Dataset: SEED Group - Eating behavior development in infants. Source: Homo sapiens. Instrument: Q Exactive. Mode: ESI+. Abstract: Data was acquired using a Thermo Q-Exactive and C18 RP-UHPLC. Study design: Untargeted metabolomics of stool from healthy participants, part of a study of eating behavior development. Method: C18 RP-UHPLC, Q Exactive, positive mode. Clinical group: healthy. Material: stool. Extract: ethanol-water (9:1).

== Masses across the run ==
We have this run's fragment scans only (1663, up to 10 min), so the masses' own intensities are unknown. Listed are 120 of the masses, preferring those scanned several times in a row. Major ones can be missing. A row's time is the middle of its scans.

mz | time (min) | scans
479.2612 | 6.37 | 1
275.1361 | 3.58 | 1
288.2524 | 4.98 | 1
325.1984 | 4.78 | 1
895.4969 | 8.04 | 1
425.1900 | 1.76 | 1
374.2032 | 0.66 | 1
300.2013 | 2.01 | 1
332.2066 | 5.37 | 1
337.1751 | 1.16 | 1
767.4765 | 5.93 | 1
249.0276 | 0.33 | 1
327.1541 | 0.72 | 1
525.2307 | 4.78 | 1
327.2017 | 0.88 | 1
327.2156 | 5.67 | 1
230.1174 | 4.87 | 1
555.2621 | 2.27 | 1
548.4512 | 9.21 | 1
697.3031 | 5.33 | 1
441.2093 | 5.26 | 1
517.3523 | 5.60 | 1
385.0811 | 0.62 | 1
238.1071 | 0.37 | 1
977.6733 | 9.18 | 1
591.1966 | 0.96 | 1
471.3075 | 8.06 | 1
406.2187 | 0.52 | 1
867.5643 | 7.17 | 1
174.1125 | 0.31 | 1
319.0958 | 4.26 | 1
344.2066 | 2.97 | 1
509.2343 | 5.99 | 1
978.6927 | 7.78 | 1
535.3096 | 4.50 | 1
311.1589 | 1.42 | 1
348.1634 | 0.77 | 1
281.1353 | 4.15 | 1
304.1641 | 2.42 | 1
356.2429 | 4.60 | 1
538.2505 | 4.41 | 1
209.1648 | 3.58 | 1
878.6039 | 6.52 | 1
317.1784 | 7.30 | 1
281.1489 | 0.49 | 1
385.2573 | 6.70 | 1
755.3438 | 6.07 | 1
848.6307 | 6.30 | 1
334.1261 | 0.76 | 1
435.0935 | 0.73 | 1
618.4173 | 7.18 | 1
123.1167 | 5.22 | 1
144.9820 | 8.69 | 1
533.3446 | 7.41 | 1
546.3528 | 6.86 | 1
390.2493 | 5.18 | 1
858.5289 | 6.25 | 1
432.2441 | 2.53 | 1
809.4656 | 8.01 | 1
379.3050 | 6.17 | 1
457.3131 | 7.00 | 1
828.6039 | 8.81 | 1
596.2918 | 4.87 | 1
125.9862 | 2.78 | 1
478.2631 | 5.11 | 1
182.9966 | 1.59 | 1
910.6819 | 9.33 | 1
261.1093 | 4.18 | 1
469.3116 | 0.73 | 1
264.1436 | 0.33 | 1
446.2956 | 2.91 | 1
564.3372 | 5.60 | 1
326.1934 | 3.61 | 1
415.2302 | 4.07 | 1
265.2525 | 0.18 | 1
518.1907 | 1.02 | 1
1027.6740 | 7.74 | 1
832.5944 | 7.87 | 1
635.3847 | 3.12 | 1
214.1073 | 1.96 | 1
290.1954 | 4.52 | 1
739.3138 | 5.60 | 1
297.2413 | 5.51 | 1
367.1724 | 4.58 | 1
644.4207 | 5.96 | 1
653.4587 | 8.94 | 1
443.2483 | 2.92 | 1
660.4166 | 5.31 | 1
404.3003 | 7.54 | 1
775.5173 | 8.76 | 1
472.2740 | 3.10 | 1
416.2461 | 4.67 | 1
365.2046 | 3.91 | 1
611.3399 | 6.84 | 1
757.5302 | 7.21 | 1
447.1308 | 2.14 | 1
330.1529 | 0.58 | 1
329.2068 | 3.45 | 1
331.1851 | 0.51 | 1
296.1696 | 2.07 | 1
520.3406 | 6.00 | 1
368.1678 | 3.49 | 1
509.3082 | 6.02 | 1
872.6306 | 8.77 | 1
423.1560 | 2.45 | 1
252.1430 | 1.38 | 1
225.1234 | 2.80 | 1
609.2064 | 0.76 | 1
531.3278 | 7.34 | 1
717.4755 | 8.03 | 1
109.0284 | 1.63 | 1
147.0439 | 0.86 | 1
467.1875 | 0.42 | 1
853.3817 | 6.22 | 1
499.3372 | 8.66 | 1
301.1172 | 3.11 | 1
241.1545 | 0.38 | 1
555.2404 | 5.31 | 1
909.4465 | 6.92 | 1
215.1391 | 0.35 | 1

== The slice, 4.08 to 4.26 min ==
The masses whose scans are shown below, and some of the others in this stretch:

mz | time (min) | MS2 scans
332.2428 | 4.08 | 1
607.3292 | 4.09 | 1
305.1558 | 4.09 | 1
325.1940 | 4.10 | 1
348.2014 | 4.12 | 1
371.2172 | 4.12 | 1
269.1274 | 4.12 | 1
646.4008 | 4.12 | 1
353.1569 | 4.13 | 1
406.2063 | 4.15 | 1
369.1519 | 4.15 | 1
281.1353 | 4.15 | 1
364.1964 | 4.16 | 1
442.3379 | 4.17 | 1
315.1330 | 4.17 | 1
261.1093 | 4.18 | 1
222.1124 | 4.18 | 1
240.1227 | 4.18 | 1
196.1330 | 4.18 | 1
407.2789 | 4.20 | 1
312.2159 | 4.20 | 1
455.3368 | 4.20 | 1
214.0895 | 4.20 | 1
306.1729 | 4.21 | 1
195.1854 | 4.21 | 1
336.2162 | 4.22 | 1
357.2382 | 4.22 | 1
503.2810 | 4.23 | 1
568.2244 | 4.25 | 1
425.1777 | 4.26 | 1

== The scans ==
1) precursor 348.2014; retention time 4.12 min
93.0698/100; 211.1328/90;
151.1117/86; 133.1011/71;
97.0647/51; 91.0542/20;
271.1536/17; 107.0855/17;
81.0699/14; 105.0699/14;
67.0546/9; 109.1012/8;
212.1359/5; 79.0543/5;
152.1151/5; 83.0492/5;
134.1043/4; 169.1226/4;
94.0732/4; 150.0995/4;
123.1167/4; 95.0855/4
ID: Likely formula C16H26O7 ([M+NH4]+, ion C16H30NO7+). Estimated probability 1.00.
Assigned peaks: 271.1536 C14H23O5+ loss of C2H7NO2; 211.1328 C12H19O3+; 169.1226 C10H17O2+; 151.1117 C10H15O+; 109.1012 C8H13+; 107.0855 C8H11+; 105.0699 C8H9+; 97.0647 C6H9O+; 93.0698 C7H9+; 91.0542 C7H7+; 83.0492 C5H7O+; 81.0699 C6H9+; 79.0543 C6H7+; 67.0546 C5H7+

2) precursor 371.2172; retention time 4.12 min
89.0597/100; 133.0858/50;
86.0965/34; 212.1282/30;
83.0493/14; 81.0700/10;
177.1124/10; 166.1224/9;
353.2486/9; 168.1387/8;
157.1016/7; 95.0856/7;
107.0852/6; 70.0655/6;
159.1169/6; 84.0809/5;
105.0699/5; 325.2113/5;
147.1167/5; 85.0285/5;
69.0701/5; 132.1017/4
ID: Ion formula probably C18H31N2O6+. Estimated probability 0.57.
Assigned peaks: 325.2113 C17H29N2O4+ loss of CH2O2; 212.1282 C11H18NO3+; 177.1124 C8H17O4+; 168.1387 C10H18NO+; 166.1224 C10H16NO+; 159.1169 C12H15+; 157.1016 C12H13+; 147.1167 C11H15+; 132.1017 C6H14NO2+; 107.0852 C8H11+; 105.0699 C8H9+; 95.0856 C7H11+; 89.0597 C4H9O2+; 86.0965 C5H12N+; 85.0285 C4H5O2+; 84.0809 C5H10N+; 83.0493 C5H7O+; 81.0700 C6H9+; 70.0655 C4H8N+; 69.0701 C5H9+

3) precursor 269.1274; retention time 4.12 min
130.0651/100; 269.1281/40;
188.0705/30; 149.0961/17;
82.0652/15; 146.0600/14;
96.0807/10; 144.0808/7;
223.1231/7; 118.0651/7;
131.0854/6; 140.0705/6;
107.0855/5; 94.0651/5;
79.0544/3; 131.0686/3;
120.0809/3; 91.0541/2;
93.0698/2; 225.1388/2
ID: Formula candidates: C16H17N2O2+ 0.80. Top candidate: [M+H]+ of C16H16N2O2. If C16H17N2O2+: fragment formulas: 223.1231 C15H15N2+, 188.0705 C11H10NO2+, 149.0961 C10H13O+, 146.0600 C9H8NO+, 144.0808 C10H10N+, 140.0705 C7H10NO2+, 131.0854 C10H11+, 130.0651 C9H8N+, 118.0651 C8H8N+, 107.0855 C8H11+, 96.0807 C6H10N+, 94.0651 C6H8N+, 82.0652 C5H8N+. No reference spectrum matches.

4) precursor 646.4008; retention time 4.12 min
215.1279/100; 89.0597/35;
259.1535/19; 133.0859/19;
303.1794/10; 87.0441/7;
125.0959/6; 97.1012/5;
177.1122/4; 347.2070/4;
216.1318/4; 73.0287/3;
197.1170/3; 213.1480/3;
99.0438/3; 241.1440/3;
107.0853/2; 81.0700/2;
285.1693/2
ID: Likely formula C29H56O14 ([M+NH4]+, ion C29H60NO14+). Estimated probability 0.98.
Assigned peaks: 347.2070 C17H31O7+; 303.1794 C15H27O6+; 259.1535 C13H23O5+; 215.1279 C11H19O4+; 177.1122 C8H17O4+; 125.0959 C8H13O+; 97.1012 C7H13+; 89.0597 C4H9O2+; 87.0441 C4H7O2+
Ranked candidates for C29H56O14 [M+NH4]+: O=C(O)CCCCCCCC(=O)OCCOCCOCCOCCOCCOCCOCCOCCOCCOCCO (in silico), p=0.16; none of these, p=0.84

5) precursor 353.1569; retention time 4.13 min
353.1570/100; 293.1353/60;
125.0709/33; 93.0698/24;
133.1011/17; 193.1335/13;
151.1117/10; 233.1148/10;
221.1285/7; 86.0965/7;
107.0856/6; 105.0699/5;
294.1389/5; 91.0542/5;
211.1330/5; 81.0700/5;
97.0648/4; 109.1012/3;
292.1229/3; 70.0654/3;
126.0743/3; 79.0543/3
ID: Comes out with scan 1, and together they fit one molecule, C16H26O7, as [M+NH4]+ there and [M+Na]+ here. From this scan alone: Mass differences fit C2H4O2 to 293.1353. Fragments with one fitting formula: 151.1117 C10H15O+, 125.0709 C6H9N2O+, 109.1012 C8H13+, 107.0856 C8H11+, 105.0699 C8H9+, 97.0648 C6H9O+, 93.0698 C7H9+, 91.0542 C7H7+, 86.0965 C5H12N+, 81.0700 C6H9+. Formula candidates: C14H21N6O5+ 0.22. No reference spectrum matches.

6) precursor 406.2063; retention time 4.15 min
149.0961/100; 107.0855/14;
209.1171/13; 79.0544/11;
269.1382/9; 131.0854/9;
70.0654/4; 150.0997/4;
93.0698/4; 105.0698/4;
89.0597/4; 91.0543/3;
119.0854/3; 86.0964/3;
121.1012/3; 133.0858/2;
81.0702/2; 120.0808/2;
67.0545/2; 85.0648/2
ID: Likely formula C18H28O9 ([M+NH4]+, ion C18H32NO9+). Estimated probability 0.97.
Assigned peaks: 269.1382 C14H21O5+; 209.1171 C12H17O3+; 149.0961 C10H13O+; 131.0854 C10H11+; 107.0855 C8H11+; 105.0698 C8H9+; 93.0698 C7H9+; 79.0544 C6H7+
Ranked candidates for C18H28O9 [M+NH4]+: CC(=O)OCC(OC(C)=O)C1(C)CCC(C(C)(COC(C)=O)OC(C)=O)O1, p=0.11; none of these, p=0.89

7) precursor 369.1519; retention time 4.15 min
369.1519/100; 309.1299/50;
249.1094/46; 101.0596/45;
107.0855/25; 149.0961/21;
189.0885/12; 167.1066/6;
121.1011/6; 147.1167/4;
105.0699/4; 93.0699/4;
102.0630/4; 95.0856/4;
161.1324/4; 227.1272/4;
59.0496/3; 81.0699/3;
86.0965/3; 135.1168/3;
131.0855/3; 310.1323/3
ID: Likely formula C16H26O8 ([M+Na]+, ion C16H26NaO8+). Estimated probability 0.97.
Assigned peaks: 369.1519 C16H26NaO8+ (precursor); 309.1299 C14H22NaO6+ loss of C2H4O2; 249.1094 C12H18NaO4+; 227.1272 C12H19O4+; 189.0885 C10H14NaO2+; 167.1066 C10H15O2+; 161.1324 C12H17+; 149.0961 C10H13O+; 147.1167 C11H15+; 135.1168 C10H15+; 131.0855 C10H11+; 121.1011 C9H13+; 107.0855 C8H11+; 105.0699 C8H9+; 101.0596 C5H9O2+; 95.0856 C7H11+; 93.0699 C7H9+; 81.0699 C6H9+; 59.0496 C3H7O+

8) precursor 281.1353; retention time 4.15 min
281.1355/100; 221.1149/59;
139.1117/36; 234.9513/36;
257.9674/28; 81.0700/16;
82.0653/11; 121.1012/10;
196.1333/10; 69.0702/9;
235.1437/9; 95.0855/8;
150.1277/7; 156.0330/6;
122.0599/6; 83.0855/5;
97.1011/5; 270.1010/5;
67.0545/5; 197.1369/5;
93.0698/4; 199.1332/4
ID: Likely metal adduct ion. Estimated probability 0.56.

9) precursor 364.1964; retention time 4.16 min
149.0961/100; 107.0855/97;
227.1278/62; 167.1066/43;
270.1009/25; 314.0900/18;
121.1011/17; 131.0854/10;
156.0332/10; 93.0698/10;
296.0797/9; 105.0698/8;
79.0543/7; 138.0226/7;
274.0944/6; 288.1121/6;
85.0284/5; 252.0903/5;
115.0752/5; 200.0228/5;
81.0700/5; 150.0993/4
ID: Appears at about the same time as scan 7, and the two masses fit one molecule, C16H26O8, as [M+Na]+ there and [M+NH4]+ here. That would make the ion C16H30NO8+.
Assigned peaks: 227.1278 C12H19O4+; 167.1066 C10H15O2+; 149.0961 C10H13O+; 131.0854 C10H11+; 121.1011 C9H13+; 115.0752 C6H11O2+; 107.0855 C8H11+; 105.0698 C8H9+; 93.0698 C7H9+; 85.0284 C4H5O2+; 81.0700 C6H9+; 79.0543 C6H7+

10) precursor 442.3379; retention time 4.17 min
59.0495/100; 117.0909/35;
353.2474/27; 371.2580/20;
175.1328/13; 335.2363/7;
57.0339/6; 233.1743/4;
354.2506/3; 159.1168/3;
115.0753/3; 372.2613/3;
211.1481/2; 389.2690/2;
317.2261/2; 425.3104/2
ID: [M+NH4]+ of C21H44O8; best candidate, uncertain: PPG (7), CC(O)COC(C)COC(C)COC(C)COC(C)COC(C)COC(C)CO. This ion alone may not settle the call. Estimated probability 0.51.
Assigned peaks: 175.1328 C9H19O3+; 117.0909 C6H13O2+; 59.0495 C3H7O+; 57.0339 C3H5O+

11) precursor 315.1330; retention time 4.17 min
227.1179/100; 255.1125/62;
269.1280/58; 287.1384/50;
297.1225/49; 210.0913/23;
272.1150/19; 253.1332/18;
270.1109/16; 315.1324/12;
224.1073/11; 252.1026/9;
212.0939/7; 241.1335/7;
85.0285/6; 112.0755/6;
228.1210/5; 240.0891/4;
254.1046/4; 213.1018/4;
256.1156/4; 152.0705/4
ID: Likely formula C17H18N2O4 ([M+H]+, ion C17H19N2O4+). Estimated probability 0.96. Class: Tetrapyrroles and derivatives.
Assigned peaks: 315.1324 C17H19N2O4+ (precursor); 297.1225 C17H17N2O3+ loss of H2O; 287.1384 C16H19N2O3+ loss of CO; 272.1150 C15H16N2O3+•; 269.1280 C16H17N2O2+ loss of CH2O2; 255.1125 C15H15N2O2+ loss of C2H4O2; 253.1332 C16H17N2O+ loss of CH2O3; 252.1026 C16H14NO2+ loss of CH5NO2; 241.1335 C15H17N2O+ loss of C2H2O3; 227.1179 C14H15N2O+ loss of C3H4O3; 224.1073 C15H14NO+ loss of C2H5NO3; 213.1018 C13H13N2O+; 210.0913 C14H12NO+; 112.0755 C6H10NO+; 85.0285 C4H5O2+
Ranked candidates for C17H18N2O4 [M+H]+: C=CC1=C(C)C(=O)NC1=Cc1[nH]c(C=O)c(CCC(=O)O)c1C, p=0.18; C=CC1=C(C)C(=Cc2[nH]c(C=O)c(CCC(=O)O)c2C)NC1=O, p=0.09; none of these, p=0.73

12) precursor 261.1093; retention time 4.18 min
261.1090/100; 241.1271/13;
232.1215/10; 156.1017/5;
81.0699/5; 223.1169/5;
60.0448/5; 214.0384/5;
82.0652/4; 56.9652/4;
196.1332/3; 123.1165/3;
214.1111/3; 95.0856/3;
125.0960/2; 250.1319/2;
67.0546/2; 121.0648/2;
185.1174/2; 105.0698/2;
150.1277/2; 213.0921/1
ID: Fragments with one fitting formula: 156.1017 C8H14NO2+, 125.0960 C8H13O+, 123.1165 C9H15+, 121.0648 C8H9O+, 105.0698 C8H9+, 95.0856 C7H11+, 82.0652 C5H8N+, 81.0699 C6H9+, 67.0546 C5H7+, 60.0448 C2H6NO+. No formula scored well. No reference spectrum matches.

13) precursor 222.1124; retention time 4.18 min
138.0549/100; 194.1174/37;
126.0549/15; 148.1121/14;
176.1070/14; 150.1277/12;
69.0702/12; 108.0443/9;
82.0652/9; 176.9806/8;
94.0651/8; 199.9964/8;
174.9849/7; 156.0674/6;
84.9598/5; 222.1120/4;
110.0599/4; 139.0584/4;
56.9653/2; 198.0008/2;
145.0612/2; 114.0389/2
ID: Ion formula C12H16NO3+; adduct and structure open. Estimated probability 1.00.
Assigned peaks: 222.1120 C12H16NO3+ (precursor); 194.1174 C11H16NO2+ loss of CO; 176.1070 C11H14NO+ loss of CH2O2; 150.1277 C10H16N+ loss of C2O3; 148.1121 C10H14N+ loss of C2H2O3; 138.0549 C7H8NO2+ loss of C5H8O; 126.0549 C6H8NO2+ loss of C6H8O; 108.0443 C6H6NO+; 94.0651 C6H8N+; 82.0652 C5H8N+; 69.0702 C5H9+

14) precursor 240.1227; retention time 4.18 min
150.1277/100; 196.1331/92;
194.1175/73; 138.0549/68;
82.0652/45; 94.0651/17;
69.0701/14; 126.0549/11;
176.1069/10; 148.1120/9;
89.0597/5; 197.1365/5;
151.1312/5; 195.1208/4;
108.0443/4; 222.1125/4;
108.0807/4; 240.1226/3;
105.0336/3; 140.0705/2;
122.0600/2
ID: Likely formula C12H17NO4 ([M+H]+, ion C12H18NO4+). Estimated probability 0.86.
Assigned peaks: 240.1226 C12H18NO4+ (precursor); 196.1331 C11H18NO2+ loss of CO2; 194.1175 C11H16NO2+ loss of CH2O2; 176.1069 C11H14NO+ loss of CH2O2 + H2O; 150.1277 C10H16N+ loss of C2H2O4; 148.1120 C10H14N+ loss of C2H4O4; 138.0549 C7H8NO2+; 126.0549 C6H8NO2+; 108.0443 C6H6NO+; 94.0651 C6H8N+; 89.0597 C4H9O2+; 82.0652 C5H8N+; 69.0701 C5H9+

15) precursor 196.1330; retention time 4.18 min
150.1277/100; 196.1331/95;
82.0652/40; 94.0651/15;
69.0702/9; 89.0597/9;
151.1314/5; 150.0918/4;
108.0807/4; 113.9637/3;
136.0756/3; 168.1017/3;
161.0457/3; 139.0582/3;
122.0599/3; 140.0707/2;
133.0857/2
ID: Ion formula C11H18NO2+; adduct and structure open. Estimated probability 0.99.
Assigned peaks: 196.1331 C11H18NO2+ (precursor); 150.1277 C10H16N+ loss of CH2O2; 94.0651 C6H8N+; 82.0652 C5H8N+; 69.0702 C5H9+

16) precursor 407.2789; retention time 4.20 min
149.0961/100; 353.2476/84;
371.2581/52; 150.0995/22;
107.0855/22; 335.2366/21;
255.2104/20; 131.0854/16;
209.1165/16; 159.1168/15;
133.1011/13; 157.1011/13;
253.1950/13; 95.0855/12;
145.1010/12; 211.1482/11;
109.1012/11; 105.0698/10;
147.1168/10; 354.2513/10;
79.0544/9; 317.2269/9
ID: Likely formula C24H38O5 ([M+H]+, ion C24H39O5+). Estimated probability 0.98. Class: Steroids and steroid derivatives.
Assigned peaks: 371.2581 C24H35O3+ loss of 2 H2O; 353.2476 C24H33O2+ loss of 3 H2O; 335.2366 C24H31O+; 317.2269 C24H29+; 255.2104 C19H27+; 211.1482 C16H19+; 209.1165 C12H17O3+; 159.1168 C12H15+; 157.1011 C12H13+; 149.0961 C10H13O+; 147.1168 C11H15+; 145.1010 C11H13+; 131.0854 C10H11+; 109.1012 C8H13+; 107.0855 C8H11+; 105.0698 C8H9+; 95.0855 C7H11+; 79.0544 C6H7+
Ranked candidates for C24H38O5 [M+H]+: 3-alpha-7-beta-12-keto, CC(CCC(=O)O)C1CCC2C3C(O)CC4CC(O)CCC4(C)C3CC(=O)C12C, p=0.08; 3alpha,12beta-Dihydroxy-11-oxo-5beta-cholan-24-oic Acid, CC(CCC(=O)O)C1CCC2C3CCC4CC(O)CCC4(C)C3C(=O)C(O)C12C, p=0.06; CC(CCC(=O)O)C1CC(=O)C2C3CCC4CC(O)CCC4(C)C3CC(O)C12C, p=0.03; none of these, p=0.83

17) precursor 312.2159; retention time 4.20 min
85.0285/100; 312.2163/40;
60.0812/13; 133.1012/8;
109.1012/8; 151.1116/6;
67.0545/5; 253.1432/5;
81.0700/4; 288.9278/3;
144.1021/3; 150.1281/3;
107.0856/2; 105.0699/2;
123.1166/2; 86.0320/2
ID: CAR 10:2, C17H29NO4, [M+H]+; acylcarnitine by its class-specific fragments. Double-bond position and branching are not determined.
Assigned peaks: 312.2163 C17H30NO4+ (precursor); 253.1432 C14H21O4+ loss of C3H9N; 151.1116 C10H15O+; 109.1012 C8H13+; 85.0285 C4H5O2+; 67.0545 C5H7+; 60.0812 C3H10N+

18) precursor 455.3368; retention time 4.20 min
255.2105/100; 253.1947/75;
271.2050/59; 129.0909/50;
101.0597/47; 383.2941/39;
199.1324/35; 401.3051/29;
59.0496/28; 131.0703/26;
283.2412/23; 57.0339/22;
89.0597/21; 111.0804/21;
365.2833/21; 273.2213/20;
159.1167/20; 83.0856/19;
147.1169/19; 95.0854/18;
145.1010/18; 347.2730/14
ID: Mass differences fit 3 H2O to 401.3051. Fragments with one fitting formula: 159.1167 C12H15+, 147.1169 C11H15+, 145.1010 C11H13+, 131.0703 C6H11O3+, 129.0909 C7H13O2+, 111.0804 C7H11O+, 101.0597 C5H9O2+, 95.0854 C7H11+, 89.0597 C4H9O2+, 83.0856 C6H11+, 59.0496 C3H7O+, 57.0339 C3H5O+. Often a marker: 89.0597 (polyethylene glycol unit); isomers are possible. Formula candidates: C27H43N4O2+ 0.23. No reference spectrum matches.

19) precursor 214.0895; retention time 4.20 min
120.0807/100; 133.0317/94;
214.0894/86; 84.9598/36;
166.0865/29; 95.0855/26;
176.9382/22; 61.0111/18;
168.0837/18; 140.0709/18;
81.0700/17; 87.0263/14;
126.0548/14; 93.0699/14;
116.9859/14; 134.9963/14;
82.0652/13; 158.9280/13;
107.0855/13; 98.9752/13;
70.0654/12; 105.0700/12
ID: Likely formula C10H15NO2S ([M+H]+, ion C10H16NO2S+). Estimated probability 0.79.
Assigned peaks: 214.0894 C10H16NO2S+ (precursor); 168.0837 C9H14NS+ loss of CH2O2; 166.0865 C9H12NO2+ loss of CH4S; 140.0709 C7H10NO2+ loss of C3H6S; 133.0317 C5H9O2S+ loss of C5H7N; 126.0548 C6H8NO2+ loss of C4H8S; 120.0807 C8H10N+ loss of C2H6O2S; 107.0855 C8H11+; 105.0700 C8H9+; 95.0855 C7H11+; 93.0699 C7H9+; 87.0263 C4H7S+; 82.0652 C5H8N+; 81.0700 C6H9+; 70.0654 C4H8N+; 61.0111 C2H5S+

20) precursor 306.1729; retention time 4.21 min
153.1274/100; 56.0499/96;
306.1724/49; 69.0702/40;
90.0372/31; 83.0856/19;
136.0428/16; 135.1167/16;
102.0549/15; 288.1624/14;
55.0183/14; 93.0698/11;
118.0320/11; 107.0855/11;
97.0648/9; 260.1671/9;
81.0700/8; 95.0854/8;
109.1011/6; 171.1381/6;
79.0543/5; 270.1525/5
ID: Likely formula C14H27NO4S ([M+H]+, ion C14H28NO4S+). Estimated probability 0.97. Class: Carboxylic acids and derivatives.
Assigned peaks: 306.1724 C14H28NO4S+ (precursor); 288.1624 C14H26NO3S+ loss of H2O; 270.1525 C14H24NO2S+ loss of 2 H2O; 260.1671 C13H26NO2S+ loss of CH2O2; 171.1381 C10H19O2+; 153.1274 C10H17O+; 136.0428 C4H10NO2S+; 135.1167 C10H15+; 118.0320 C4H8NOS+; 109.1011 C8H13+; 107.0855 C8H11+; 102.0549 C4H8NO2+; 97.0648 C6H9O+; 95.0854 C7H11+; 93.0698 C7H9+; 90.0372 C3H8NS+; 83.0856 C6H11+; 81.0700 C6H9+; 79.0543 C6H7+; 69.0702 C5H9+; 56.0499 C3H6N+; 55.0183 C3H3O+

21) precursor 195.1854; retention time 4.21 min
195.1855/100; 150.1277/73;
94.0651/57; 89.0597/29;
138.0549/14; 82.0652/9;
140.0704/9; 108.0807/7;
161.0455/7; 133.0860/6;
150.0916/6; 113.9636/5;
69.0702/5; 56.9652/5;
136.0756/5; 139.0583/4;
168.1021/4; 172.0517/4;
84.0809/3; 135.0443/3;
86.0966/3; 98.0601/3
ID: Ion formula C12H23N2+; adduct and structure open. Estimated probability 0.91.
Assigned peaks: 195.1855 C12H23N2+ (precursor); 150.1277 C10H16N+ loss of C2H7N; 108.0807 C7H10N+ loss of C5H13N; 94.0651 C6H8N+; 84.0809 C5H10N+; 82.0652 C5H8N+; 69.0702 C5H9+

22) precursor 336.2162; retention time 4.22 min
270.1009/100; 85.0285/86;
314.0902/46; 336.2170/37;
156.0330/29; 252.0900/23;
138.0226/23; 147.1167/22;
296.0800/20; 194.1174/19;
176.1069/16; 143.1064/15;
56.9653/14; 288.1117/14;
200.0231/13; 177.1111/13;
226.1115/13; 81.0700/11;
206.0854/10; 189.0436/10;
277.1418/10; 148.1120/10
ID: Ion formula probably C19H30NO4+. Some main peaks are unassigned, so the spectrum may be mixed.

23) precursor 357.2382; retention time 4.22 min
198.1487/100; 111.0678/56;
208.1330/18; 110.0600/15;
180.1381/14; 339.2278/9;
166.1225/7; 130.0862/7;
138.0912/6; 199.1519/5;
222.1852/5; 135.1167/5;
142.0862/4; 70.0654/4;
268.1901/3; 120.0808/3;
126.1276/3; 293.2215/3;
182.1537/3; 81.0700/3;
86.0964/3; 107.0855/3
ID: Likely formula C18H32N2O5 ([M+H]+, ion C18H33N2O5+). Estimated probability 0.87. Class: Carboxylic acids and derivatives.
Assigned peaks: 339.2278 C18H31N2O4+ loss of H2O; 222.1852 C14H24NO+; 208.1330 C12H18NO2+; 198.1487 C11H20NO2+; 180.1381 C11H18NO+; 166.1225 C10H16NO+; 142.0862 C7H12NO2+; 138.0912 C8H12NO+; 135.1167 C10H15+; 130.0862 C6H12NO2+; 110.0600 C6H8NO+

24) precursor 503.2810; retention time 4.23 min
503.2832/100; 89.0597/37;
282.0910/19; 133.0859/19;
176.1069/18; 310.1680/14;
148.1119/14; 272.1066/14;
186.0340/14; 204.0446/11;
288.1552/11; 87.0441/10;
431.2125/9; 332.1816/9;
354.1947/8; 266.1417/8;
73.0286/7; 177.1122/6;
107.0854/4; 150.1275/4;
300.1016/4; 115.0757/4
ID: Ion formula probably C23H44NaO10+. This ion alone may not settle the call.

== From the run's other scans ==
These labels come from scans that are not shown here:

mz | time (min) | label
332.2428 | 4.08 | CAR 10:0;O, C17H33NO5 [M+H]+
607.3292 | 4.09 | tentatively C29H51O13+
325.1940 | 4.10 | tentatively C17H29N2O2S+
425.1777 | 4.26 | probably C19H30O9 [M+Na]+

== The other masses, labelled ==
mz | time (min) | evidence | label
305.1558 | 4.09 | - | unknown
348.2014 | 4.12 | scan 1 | probably C16H26O7 [M+NH4]+
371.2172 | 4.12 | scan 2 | tentatively C18H31N2O6+
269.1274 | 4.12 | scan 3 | unknown
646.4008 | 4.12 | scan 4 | probably C29H56O14 [M+NH4]+
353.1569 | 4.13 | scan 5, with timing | probably [M+Na]+ of the molecule that gives 348.2014 (C16H26O7)
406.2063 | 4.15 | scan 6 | probably C18H28O9 [M+NH4]+
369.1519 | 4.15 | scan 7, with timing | probably [M+Na]+ of the molecule that gives 364.1964 (C16H26O8)
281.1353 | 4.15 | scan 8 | probably a metal adduct ion
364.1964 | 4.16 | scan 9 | probably C16H26O8 [M+NH4]+
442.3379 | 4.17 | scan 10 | tentatively PPG (7), C21H44O8 [M+NH4]+, usually a lab contaminant
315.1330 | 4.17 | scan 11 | probably C17H18N2O4 [M+H]+
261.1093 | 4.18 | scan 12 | unknown
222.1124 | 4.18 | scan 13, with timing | probably [M+H-H2O]+ of the molecule that gives 240.1227 (C12H17NO4)
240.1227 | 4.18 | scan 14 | probably C12H17NO4 [M+H]+
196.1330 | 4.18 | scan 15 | C11H18NO2+
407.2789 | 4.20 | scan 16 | probably C24H38O5 [M+H]+
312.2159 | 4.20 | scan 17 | CAR 10:2, C17H29NO4 [M+H]+
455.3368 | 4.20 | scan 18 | unknown
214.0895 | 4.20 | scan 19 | probably C10H15NO2S [M+H]+
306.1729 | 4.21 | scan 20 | probably C14H27NO4S [M+H]+
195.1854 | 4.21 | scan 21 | C12H23N2+
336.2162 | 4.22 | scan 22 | tentatively C19H30NO4+ (the spectrum may be mixed)
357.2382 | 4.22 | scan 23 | probably C18H32N2O5 [M+H]+
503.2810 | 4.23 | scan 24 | tentatively C23H44NaO10+
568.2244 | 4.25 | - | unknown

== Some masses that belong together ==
- At 4.12 min, 2 masses probably come from one molecule, C16H26O7: 348.2014 [M+NH4]+ and 353.1569 [M+Na]+.
- At 4.16 min, 2 masses probably come from one molecule, C16H26O8: 364.1964 [M+NH4]+ and 369.1519 [M+Na]+.
- At 4.18 min, 2 masses probably come from one molecule, C12H17NO4: 240.1227 [M+H]+ and 222.1124 [M+H-H2O]+.